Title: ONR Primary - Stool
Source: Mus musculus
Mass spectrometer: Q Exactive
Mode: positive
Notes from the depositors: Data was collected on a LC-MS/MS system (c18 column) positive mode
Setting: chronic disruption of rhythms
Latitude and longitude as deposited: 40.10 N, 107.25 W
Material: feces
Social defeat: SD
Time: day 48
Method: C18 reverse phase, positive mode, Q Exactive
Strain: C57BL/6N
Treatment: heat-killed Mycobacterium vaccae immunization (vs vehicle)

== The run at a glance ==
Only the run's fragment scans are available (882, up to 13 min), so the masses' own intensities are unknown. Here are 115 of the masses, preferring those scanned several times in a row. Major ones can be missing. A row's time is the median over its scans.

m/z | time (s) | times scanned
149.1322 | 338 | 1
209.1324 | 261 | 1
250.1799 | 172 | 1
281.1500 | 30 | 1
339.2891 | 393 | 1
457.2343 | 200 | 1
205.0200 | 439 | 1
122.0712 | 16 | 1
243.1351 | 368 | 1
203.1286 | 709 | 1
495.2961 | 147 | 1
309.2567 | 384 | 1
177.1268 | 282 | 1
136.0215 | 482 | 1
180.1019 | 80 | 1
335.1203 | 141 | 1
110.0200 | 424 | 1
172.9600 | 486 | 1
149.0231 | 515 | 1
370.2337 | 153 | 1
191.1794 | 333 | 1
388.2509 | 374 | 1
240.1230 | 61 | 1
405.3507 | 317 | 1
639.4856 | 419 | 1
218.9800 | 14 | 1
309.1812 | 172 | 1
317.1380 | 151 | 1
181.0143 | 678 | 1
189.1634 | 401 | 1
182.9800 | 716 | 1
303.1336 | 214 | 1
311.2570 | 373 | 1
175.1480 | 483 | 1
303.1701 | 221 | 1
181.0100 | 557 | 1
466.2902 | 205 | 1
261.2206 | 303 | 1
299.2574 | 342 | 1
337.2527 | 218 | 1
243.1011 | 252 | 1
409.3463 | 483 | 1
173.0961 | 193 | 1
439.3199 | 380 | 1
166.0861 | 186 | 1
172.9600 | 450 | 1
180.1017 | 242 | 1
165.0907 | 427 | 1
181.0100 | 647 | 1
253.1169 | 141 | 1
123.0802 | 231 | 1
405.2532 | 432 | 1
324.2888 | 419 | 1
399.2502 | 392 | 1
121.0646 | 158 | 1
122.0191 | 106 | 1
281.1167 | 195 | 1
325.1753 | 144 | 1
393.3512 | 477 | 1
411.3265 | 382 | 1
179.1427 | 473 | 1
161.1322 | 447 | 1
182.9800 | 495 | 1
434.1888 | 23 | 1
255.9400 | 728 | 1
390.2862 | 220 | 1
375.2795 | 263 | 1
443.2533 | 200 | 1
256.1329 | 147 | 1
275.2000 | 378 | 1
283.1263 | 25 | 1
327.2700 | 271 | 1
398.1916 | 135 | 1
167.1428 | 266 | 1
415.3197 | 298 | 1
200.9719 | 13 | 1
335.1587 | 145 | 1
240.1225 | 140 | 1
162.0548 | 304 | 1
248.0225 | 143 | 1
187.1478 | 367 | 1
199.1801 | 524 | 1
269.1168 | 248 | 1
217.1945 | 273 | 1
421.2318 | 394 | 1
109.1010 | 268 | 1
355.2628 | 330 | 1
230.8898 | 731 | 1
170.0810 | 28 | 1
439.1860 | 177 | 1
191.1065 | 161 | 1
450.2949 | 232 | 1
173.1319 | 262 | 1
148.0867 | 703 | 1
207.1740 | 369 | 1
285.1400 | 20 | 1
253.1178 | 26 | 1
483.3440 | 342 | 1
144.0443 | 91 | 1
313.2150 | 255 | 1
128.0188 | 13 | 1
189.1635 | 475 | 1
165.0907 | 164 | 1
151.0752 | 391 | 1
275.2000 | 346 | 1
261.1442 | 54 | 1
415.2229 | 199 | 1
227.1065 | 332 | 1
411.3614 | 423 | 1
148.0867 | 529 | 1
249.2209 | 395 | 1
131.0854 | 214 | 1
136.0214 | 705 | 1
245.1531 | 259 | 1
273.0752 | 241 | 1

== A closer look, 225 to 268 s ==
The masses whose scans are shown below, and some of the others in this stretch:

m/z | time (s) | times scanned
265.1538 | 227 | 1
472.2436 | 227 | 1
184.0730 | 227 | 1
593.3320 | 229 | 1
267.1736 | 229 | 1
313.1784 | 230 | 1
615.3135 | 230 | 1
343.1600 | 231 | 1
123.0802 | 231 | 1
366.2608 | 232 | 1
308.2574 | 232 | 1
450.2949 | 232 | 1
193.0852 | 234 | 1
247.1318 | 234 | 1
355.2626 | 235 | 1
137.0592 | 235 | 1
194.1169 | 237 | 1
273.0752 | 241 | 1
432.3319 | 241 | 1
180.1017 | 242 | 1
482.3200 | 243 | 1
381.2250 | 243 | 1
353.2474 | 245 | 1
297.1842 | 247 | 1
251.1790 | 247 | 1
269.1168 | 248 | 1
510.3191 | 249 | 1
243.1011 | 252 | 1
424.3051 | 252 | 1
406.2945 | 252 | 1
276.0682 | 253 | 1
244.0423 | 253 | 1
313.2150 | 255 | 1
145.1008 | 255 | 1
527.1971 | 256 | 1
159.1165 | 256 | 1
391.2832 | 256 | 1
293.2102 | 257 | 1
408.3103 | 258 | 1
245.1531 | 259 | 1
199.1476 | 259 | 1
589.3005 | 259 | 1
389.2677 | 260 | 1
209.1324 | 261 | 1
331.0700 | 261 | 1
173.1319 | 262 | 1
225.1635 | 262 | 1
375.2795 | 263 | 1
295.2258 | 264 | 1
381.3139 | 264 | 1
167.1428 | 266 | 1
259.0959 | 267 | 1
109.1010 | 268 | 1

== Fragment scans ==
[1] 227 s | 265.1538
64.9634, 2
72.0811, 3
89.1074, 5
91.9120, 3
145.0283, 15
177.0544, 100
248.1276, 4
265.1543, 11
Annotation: Neutral formula C14H20N2O3 ([M+H]+); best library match Feruloylputrescine, SMILES COc1cc(C=CC(=O)NCCCCN)ccc1O. Compound class: Phenylpropanoids and polyketides > Cinnamic acids and derivatives.
Peak assignments: 72.0811 = C4H10N+ (piece *CCCCN) | 89.1074 = C4H13N2+ (piece *NCCCCN) | 145.0283 = C9H5O2+ | 177.0544 = C10H9O3+ feruloyl acylium | 248.1276 = C14H18NO3+ loss of NH3 | 265.1543 = precursor

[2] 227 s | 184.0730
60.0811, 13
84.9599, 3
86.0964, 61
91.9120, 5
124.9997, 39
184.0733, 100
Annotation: Ion formula C5H15NO4P+; adduct and structure open. (p = 1.00).
Peak assignments: 60.0811 = C3H10N+ | 86.0964 = C5H12N+ loss of H3PO4 | 124.9997 = C2H6O4P+ loss of C3H9N | 184.0733 = precursor

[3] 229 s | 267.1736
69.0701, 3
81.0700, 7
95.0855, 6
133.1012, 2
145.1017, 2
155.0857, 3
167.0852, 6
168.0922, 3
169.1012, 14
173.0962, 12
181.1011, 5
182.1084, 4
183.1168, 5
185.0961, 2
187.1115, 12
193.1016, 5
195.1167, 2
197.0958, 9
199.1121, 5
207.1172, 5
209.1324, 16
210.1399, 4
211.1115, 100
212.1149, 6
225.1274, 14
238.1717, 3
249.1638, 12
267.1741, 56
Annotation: Ion formula C19H23O+; adduct and structure open. (p = 0.99).
Peak assignments: 81.0700 = C6H9+ | 95.0855 = C7H11+ | 167.0852 = C13H11+ | 169.1012 = C13H13+ loss of C6H10O | 173.0962 = C12H13O+ loss of C7H10 | 181.1011 = C14H13+ loss of C5H10O | 183.1168 = C14H15+ loss of C5H8O | 187.1115 = C13H15O+ loss of C6H8 | 193.1016 = C15H13+ loss of C4H10O | 197.0958 = C14H13O+ loss of C5H10 | 199.1121 = C14H15O+ loss of C5H8 | 207.1172 = C16H15+ loss of C3H8O | 209.1324 = C16H17+ loss of C3H6O | 211.1115 = C15H15O+ loss of C4H8 | 225.1274 = C16H17O+ loss of C3H6 | 249.1638 = C19H21+ loss of H2O | 267.1741 = precursor

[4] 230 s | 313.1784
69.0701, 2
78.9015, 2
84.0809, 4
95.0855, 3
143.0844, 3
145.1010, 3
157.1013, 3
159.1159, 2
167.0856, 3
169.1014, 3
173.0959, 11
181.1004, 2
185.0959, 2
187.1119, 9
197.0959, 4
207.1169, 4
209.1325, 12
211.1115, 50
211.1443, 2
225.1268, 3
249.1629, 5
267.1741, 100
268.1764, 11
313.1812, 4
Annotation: Ion formula C20H25O3+; adduct and structure open. (p = 1.00).
Peak assignments: 173.0959 = C12H13O+ | 187.1119 = C13H15O+ | 209.1325 = C16H17+ | 211.1115 = C15H15O+ | 249.1629 = C19H21+ loss of CH2O2 + H2O | 267.1741 = C19H23O+ loss of CH2O2 | 313.1812 = precursor

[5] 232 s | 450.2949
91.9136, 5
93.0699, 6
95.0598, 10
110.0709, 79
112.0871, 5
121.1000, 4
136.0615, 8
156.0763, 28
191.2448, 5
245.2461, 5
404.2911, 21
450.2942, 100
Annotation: Likely formula C24H39N3O5 ([M+H]+, ion C24H40N3O5+). (p = 0.75). Class: Carboxylic acids and derivatives.
Peak assignments: 93.0699 = C7H9+ | 95.0598 = C5H7N2+ | 110.0709 = C5H8N3+ | 112.0871 = C5H10N3+ | 156.0763 = C6H10N3O2+ | 404.2911 = C23H38N3O3+ loss of CH2O2 | 450.2942 = precursor

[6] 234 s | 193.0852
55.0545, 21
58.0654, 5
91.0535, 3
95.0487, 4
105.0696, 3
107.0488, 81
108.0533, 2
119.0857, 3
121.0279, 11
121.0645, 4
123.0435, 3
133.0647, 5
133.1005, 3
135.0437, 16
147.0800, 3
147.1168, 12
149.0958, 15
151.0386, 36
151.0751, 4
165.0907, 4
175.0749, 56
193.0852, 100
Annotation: Ion formula C11H13O3+; adduct and structure open. (p = 1.00).
Peak assignments: 55.0545 = C4H7+ | 91.0535 = C7H7+ | 95.0487 = C6H7O+ loss of C5H6O2 | 107.0488 = C7H7O+ loss of C4H6O2 | 121.0279 = C7H5O2+ loss of C4H8O | 121.0645 = C8H9O+ loss of C3H4O2 | 133.0647 = C9H9O+ loss of C2H4O2 | 135.0437 = C8H7O2+ loss of C3H6O | 149.0958 = C10H13O+ loss of CO2 | 151.0386 = C8H7O3+ loss of C3H6 | 151.0751 = C9H11O2+ loss of C2H2O | 165.0907 = C10H13O2+ loss of CO | 175.0749 = C11H11O2+ loss of H2O | 193.0852 = precursor

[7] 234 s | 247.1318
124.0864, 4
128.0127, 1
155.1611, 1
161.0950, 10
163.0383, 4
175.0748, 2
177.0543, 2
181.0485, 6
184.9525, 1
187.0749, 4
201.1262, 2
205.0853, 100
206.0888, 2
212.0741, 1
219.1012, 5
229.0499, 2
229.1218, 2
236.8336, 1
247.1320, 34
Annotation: Ion formula C15H19O3+; adduct and structure open. (p = 1.00).
Peak assignments: 161.0950 = C11H13O+ loss of C4H6O2 | 163.0383 = C9H7O3+ loss of C6H12 | 187.0749 = C12H11O2+ loss of C3H8O | 205.0853 = C12H13O3+ loss of C3H6 | 219.1012 = C13H15O3+ loss of C2H4 | 247.1320 = precursor

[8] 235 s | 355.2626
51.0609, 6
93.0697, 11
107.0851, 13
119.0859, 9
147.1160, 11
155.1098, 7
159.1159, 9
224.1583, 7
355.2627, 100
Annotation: Ion formula C24H35O2+; adduct and structure open. (p = 0.93).
Peak assignments: 93.0697 = C7H9+ | 107.0851 = C8H11+ | 119.0859 = C9H11+ | 147.1160 = C11H15+ | 159.1159 = C12H15+ | 355.2627 = precursor
Ranked candidates: 5beta-Chola-3,8(14),11-trien-24-oic Acid, CC(CCC(=O)O)C1CCC2=C3CCC4C=CCCC4(C)C3C=CC21C as [M+H]+ 11% | C#CC1(O)CCC2C3CCC4=C(CC=C(C)C4)C3C(O)(CC)CC21CC as [M+H]+ 6% | 7alpha,12alpha-Dihydroxy-5beta-chol-2-en-24-oic Acid, CC(CCC(=O)O)C1CCC2C3C(O)CC4CC=CCC4(C)C3CC(O)C12C as [M+H-2H2O]+ 5% | none of these 78%

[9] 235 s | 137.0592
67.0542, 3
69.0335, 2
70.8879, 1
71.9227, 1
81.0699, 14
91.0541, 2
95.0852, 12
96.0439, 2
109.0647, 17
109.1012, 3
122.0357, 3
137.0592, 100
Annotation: Ion formula C8H9O2+; adduct and structure open. (p = 1.00).
Peak assignments: 67.0542 = C5H7+ loss of C3H2O2 | 69.0335 = C4H5O+ loss of C4H4O | 81.0699 = C6H9+ loss of C2O2 | 91.0541 = C7H7+ loss of CH2O2 | 109.0647 = C7H9O+ loss of CO | 122.0357 = C7H6O2+• | 137.0592 = precursor

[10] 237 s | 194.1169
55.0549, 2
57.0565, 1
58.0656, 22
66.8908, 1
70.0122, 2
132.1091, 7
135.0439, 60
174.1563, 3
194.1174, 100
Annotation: Likely formula C11H15NO2 ([M+H]+, ion C11H16NO2+). (p = 0.92).
Peak assignments: 58.0656 = C3H8N+ | 135.0439 = C8H7O2+ loss of C3H9N | 194.1174 = precursor
Ranked candidates for C11H15NO2 [M+H]+: 1,3-Benzodioxolylbutanamine, CCC(N)Cc1ccc2c(c1)OCO2 16% | 3-[[ethyl(methyl)amino]methyl]benzoic acid, CCN(C)Cc1cccc(C(=O)O)c1 4% | none of these 80%

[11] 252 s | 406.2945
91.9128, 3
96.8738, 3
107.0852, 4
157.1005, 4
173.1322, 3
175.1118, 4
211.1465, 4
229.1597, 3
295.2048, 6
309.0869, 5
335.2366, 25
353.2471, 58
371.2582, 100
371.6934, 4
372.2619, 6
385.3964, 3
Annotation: Tentatively 3,12-Diketocholanic acid, CC(CCC(=O)O)C1CCC2C3CCC4CC(=O)CCC4(C)C3CC(=O)C12C (C24H36O4, [M+NH4]+). (p = 0.57). Class: Steroids and steroid derivatives.
Peak assignments: 107.0852 = C8H11+ | 295.2048 = C21H27O+ | 335.2366 = C24H31O+ | 353.2471 = C24H33O2+ loss of 2 H2O + NH3 | 371.2582 = C24H35O3+ loss of H2O + NH3
Ranked candidates for C24H36O4 [M+NH4]+: 3,12-Diketocholanic acid, CC(CCC(=O)O)C1CCC2C3CCC4CC(=O)CCC4(C)C3CC(=O)C12C 57% | 3beta-Hydroxy-19-oxochol-5-en-24-oic Acid, CC(CCC(=O)O)C1CCC2C3CC=C4CC(O)CCC4(C=O)C3CCC12C 4% | CC(CCC(=O)O)C1CC(=O)C2=C3CCC4CC(O)CCC4(C)C3CCC21C 4% | none of these 35%

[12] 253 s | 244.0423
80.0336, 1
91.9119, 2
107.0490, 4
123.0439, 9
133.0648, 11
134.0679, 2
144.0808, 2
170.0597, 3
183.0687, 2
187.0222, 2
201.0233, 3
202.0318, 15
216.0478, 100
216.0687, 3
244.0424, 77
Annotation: Best ion formula, uncertain: C13H10NO2S+. (p = 0.78).
Peak assignments: 123.0439 = C7H7O2+ | 202.0318 = C11H8NOS+ loss of C2H2O | 216.0478 = C12H10NOS+ loss of CO | 244.0424 = precursor

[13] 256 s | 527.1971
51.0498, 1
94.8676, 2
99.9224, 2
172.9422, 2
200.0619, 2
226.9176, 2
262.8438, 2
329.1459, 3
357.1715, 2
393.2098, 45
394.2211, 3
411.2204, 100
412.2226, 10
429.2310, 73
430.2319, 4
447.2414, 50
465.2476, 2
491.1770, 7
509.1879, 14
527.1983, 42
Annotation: Candidate ion formulas, none certain: C25H36ClN2O6S+, score 0.11. Neutral losses: H2O to 509.1879, SO3 to 447.2414.

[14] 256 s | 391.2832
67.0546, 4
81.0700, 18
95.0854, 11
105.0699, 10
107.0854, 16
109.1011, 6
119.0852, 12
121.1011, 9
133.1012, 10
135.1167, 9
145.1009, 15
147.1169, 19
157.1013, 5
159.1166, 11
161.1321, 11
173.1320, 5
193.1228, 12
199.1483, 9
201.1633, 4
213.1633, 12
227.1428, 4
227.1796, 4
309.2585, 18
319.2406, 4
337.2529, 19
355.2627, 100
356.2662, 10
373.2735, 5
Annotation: Likely formula C24H38O4 ([M+H]+, ion C24H39O4+). (p = 0.90). Class: Steroids and steroid derivatives.
Peak assignments: 67.0546 = C5H7+ | 81.0700 = C6H9+ | 95.0854 = C7H11+ | 105.0699 = C8H9+ | 107.0854 = C8H11+ | 109.1011 = C8H13+ | 119.0852 = C9H11+ | 121.1011 = C9H13+ | 133.1012 = C10H13+ | 135.1167 = C10H15+ | 145.1009 = C11H13+ | 147.1169 = C11H15+ | 157.1013 = C12H13+ | 159.1166 = C12H15+ | 161.1321 = C12H17+ | 173.1320 = C13H17+ | 193.1228 = C12H17O2+ | 199.1483 = C15H19+ | 201.1633 = C15H21+ | 213.1633 = C16H21+ | 227.1796 = C17H23+ | 309.2585 = C23H33+ | 319.2406 = C24H31+ | 337.2529 = C24H33O+ loss of 3 H2O | 355.2627 = C24H35O2+ loss of 2 H2O | 373.2735 = C24H37O3+ loss of H2O

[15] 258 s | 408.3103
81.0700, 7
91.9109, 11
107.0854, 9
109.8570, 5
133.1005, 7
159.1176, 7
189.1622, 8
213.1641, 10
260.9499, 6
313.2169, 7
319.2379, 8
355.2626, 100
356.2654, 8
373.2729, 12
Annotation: Tentatively 7alpha-hydroxy-3-oxo-5beta-cholan-24-oate, CC(CCC(=O)O)C1CCC2C3C(O)CC4CC(=O)CCC4(C)C3CCC12C or a related isomer (C24H38O4, [M+NH4]+). (p = 0.64). Class: Steroids and steroid derivatives. A better scan would help confirm this.
Peak assignments: 81.0700 = C6H9+ | 107.0854 = C8H11+ | 133.1005 = C10H13+ | 159.1176 = C12H15+ | 213.1641 = C16H21+ | 313.2169 = C21H29O2+ | 355.2626 = C24H35O2+ loss of 2 H2O + NH3 | 373.2729 = C24H37O3+ loss of H2O + NH3

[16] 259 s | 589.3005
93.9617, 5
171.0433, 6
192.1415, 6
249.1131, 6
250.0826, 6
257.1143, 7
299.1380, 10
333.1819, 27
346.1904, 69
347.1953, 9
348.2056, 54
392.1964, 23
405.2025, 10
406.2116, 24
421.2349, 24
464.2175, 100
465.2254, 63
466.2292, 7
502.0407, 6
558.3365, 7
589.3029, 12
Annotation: Likely formula C33H40N4O6 ([M+H]+, ion C33H41N4O6+). (p = 0.82). Class: Tetrapyrroles and derivatives.
Peak assignments: 171.0433 = C11H7O2+ | 250.0826 = C11H12N3O4+ | 257.1143 = C11H17N2O5+ | 299.1380 = C17H19N2O3+ | 333.1819 = C18H25N2O4+ | 346.1904 = C22H24N3O+ | 348.2056 = C22H26N3O+ | 392.1964 = C23H26N3O3+ | 405.2025 = C21H29N2O6+ | 406.2116 = C24H28N3O3+ | 464.2175 = C26H30N3O5+ | 589.3029 = precursor
Ranked candidates for C33H40N4O6 [M+H]+: CC=C1C(=CC2=NC(=Cc3[nH]c(CC4NC(=O)C(CC)=C4C)c(C)c3CCC(=O)O)C(CCC(=O)O)=C2C)NC(=O)C1C (in silico) 10% | none of these 90%

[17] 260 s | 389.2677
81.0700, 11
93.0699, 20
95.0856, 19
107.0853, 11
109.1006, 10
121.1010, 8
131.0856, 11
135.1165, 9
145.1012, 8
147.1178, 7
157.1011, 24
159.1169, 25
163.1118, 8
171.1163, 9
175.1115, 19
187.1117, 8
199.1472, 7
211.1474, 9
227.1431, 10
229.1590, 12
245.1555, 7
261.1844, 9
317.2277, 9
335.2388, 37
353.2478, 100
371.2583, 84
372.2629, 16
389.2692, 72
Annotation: Likely formula C24H40O6 ([M+H-2H2O]+, ion C24H37O4+). (p = 0.82). Class: Steroids and steroid derivatives.
Peak assignments: 81.0700 = C6H9+ | 93.0699 = C7H9+ | 95.0856 = C7H11+ | 107.0853 = C8H11+ | 109.1006 = C8H13+ | 121.1010 = C9H13+ | 131.0856 = C10H11+ | 135.1165 = C10H15+ | 145.1012 = C11H13+ | 157.1011 = C12H13+ | 159.1169 = C12H15+ | 163.1118 = C11H15O+ | 171.1163 = C13H15+ | 175.1115 = C12H15O+ | 187.1117 = C13H15O+ | 199.1472 = C15H19+ | 211.1474 = C16H19+ | 227.1431 = C16H19O+ | 229.1590 = C16H21O+ | 261.1844 = C17H25O2+ | 317.2277 = C24H29+ | 353.2478 = C24H33O2+ loss of 2 H2O | 371.2583 = C24H35O3+ loss of H2O | 389.2692 = precursor
Ranked candidates: 3beta,7alpha,12alpha-Trihydroxychol-5-en-24-oic Acid, CC(CCC(=O)O)C1CCC2C3C(O)C=C4CC(O)CCC4(C)C3CC(O)C12C as [M+H-H2O]+ 11% | CC(CCC(=O)O)C1CCC2C3C(O)C(O)C4CC(O)CCC4(C)C3CC(O)C12C as [M+H-2H2O]+ 5% | CC(CCC(=O)O)C1CCC2C3C(=O)C(O)C4CC(O)CCC4(C)C3CCC12C as [M+H-H2O]+ 4% | none of these 80%

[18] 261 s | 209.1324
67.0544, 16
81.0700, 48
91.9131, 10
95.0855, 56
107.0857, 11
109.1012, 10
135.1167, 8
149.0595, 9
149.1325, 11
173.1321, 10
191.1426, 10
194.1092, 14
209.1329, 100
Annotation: Best ion formula, uncertain: C16H17+. May be an in-source fragment. (p = 0.87).
Peak assignments: 67.0544 = C5H7+ | 81.0700 = C6H9+ | 95.0855 = C7H11+ | 107.0857 = C8H11+ | 109.1012 = C8H13+ | 194.1092 = C15H14+• | 209.1329 = precursor

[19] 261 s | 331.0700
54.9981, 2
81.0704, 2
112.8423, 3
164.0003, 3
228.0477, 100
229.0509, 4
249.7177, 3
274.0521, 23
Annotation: Candidate ion formulas, none certain: C11H15N4O6S+, score 0.24.

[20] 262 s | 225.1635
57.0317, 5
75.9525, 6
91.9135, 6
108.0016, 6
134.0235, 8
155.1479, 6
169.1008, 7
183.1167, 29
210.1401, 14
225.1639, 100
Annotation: Ion formula C17H21+; adduct and structure open. A better scan would help confirm this. (p = 0.98).
Peak assignments: 169.1008 = C13H13+ loss of C4H8 | 183.1167 = C14H15+ loss of C3H6 | 210.1401 = C16H18+• | 225.1639 = precursor

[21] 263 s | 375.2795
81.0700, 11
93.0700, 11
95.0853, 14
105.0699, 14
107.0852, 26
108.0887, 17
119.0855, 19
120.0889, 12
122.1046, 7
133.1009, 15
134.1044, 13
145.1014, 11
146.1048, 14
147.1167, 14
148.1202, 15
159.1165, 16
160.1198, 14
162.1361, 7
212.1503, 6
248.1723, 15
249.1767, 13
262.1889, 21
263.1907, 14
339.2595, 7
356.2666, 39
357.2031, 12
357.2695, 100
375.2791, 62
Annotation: Neutral losses: H2O to 357.2695. Low-mass fragments fit 159.1165 C12H15+, 147.1167 C11H15+, 145.1014 C11H13+, 133.1009 C10H13+, 119.0855 C9H11+, 107.0852 C8H11+, 105.0699 C8H9+, 95.0853 C7H11+, 93.0700 C7H9+, 81.0700 C6H9+.

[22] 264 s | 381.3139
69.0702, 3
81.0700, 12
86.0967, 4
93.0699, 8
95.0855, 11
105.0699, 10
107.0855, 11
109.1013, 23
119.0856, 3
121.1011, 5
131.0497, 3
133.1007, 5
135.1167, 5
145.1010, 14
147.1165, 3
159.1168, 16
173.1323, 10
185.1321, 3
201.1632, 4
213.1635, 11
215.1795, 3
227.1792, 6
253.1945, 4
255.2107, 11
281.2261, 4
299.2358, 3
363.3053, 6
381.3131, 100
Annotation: Low-mass fragments fit 173.1323 C13H17+, 159.1168 C12H15+, 147.1165 C11H15+, 145.1010 C11H13+, 135.1167 C10H15+, 133.1007 C10H13+, 121.1011 C9H13+, 119.0856 C9H11+, 109.1013 C8H13+, 107.0855 C8H11+, 105.0699 C8H9+, 95.0855 C7H11+, 93.0699 C7H9+, 86.0967 C5H12N+, 81.0700 C6H9+, 69.0702 C5H9+.

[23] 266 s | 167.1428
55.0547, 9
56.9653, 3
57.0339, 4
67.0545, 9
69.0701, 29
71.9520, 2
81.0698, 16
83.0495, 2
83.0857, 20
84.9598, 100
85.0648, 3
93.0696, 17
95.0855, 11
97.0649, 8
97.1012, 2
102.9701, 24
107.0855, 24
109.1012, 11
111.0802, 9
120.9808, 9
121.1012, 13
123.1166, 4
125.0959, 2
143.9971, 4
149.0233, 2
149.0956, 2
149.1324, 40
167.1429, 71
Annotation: Ion formula C11H19O+; adduct and structure open. (p = 1.00).
Peak assignments: 55.0547 = C4H7+ | 67.0545 = C5H7+ | 69.0701 = C5H9+ loss of C6H10O | 81.0698 = C6H9+ loss of C5H10O | 83.0857 = C6H11+ loss of C5H8O | 93.0696 = C7H9+ loss of C4H10O | 95.0855 = C7H11+ loss of C4H8O | 97.0649 = C6H9O+ loss of C5H10 | 107.0855 = C8H11+ loss of C3H8O | 109.1012 = C8H13+ loss of C3H6O | 111.0802 = C7H11O+ loss of C4H8 | 121.1012 = C9H13+ loss of C2H6O | 123.1166 = C9H15+ loss of C2H4O | 149.1324 = C11H17+ loss of H2O | 167.1429 = precursor

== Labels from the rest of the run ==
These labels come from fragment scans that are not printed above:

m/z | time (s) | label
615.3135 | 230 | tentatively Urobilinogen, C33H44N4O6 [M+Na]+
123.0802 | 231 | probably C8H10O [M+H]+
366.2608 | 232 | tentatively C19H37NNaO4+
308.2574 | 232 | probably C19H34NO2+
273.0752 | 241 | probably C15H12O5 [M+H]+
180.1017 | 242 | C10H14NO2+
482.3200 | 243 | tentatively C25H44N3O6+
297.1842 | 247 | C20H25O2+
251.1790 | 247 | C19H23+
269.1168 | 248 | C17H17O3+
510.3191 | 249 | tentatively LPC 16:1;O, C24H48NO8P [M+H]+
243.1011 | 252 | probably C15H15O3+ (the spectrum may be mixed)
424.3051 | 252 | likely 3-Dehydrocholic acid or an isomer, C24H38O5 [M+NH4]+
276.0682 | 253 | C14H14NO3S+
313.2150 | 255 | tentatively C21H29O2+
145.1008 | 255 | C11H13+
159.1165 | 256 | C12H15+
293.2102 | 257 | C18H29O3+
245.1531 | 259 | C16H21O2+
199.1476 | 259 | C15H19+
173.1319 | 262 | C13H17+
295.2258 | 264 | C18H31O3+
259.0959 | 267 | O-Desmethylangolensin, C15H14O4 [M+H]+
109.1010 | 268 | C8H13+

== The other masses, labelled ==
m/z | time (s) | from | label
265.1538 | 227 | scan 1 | putatively Feruloylputrescine, C14H20N2O3 [M+H]+
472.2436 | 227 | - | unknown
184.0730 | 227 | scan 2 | C5H15NO4P+
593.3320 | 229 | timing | probably [M+H]+ of the molecule that gives 615.3135 (tentatively Urobilinogen)
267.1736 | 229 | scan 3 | C19H23O+
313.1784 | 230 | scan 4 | C20H25O3+
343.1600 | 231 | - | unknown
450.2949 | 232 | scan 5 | probably C24H39N3O5 [M+H]+
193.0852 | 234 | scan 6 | C11H13O3+
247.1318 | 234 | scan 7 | C15H19O3+
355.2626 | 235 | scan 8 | C24H35O2+
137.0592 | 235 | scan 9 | C8H9O2+
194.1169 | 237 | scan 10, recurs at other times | probably C11H15NO2 [M+H]+ (perhaps background, or a peak's tail)
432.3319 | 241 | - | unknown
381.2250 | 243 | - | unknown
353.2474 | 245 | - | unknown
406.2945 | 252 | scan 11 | tentatively 3,12-Diketocholanic acid, C24H36O4 [M+NH4]+
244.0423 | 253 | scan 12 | tentatively C13H10NO2S+
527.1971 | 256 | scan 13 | unknown
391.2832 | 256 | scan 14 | probably C24H38O4 [M+H]+
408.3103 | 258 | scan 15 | tentatively 7alpha-hydroxy-3-oxo-5beta-cholan-24-oate or an isomer, C24H38O4 [M+NH4]+
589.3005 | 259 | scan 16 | probably C33H40N4O6 [M+H]+
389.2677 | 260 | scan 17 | probably C24H40O6 [M+H-2H2O]+
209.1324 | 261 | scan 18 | tentatively C16H17+
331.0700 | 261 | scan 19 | unknown
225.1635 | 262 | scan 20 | probably C17H21+
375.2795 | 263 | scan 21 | unknown
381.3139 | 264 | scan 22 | unknown
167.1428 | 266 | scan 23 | C11H19O+

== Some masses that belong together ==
- At 230 s, 2 masses probably come from one molecule, tentatively Urobilinogen (C33H44N4O6): 615.3135 [M+Na]+ and 593.3320 [M+H]+.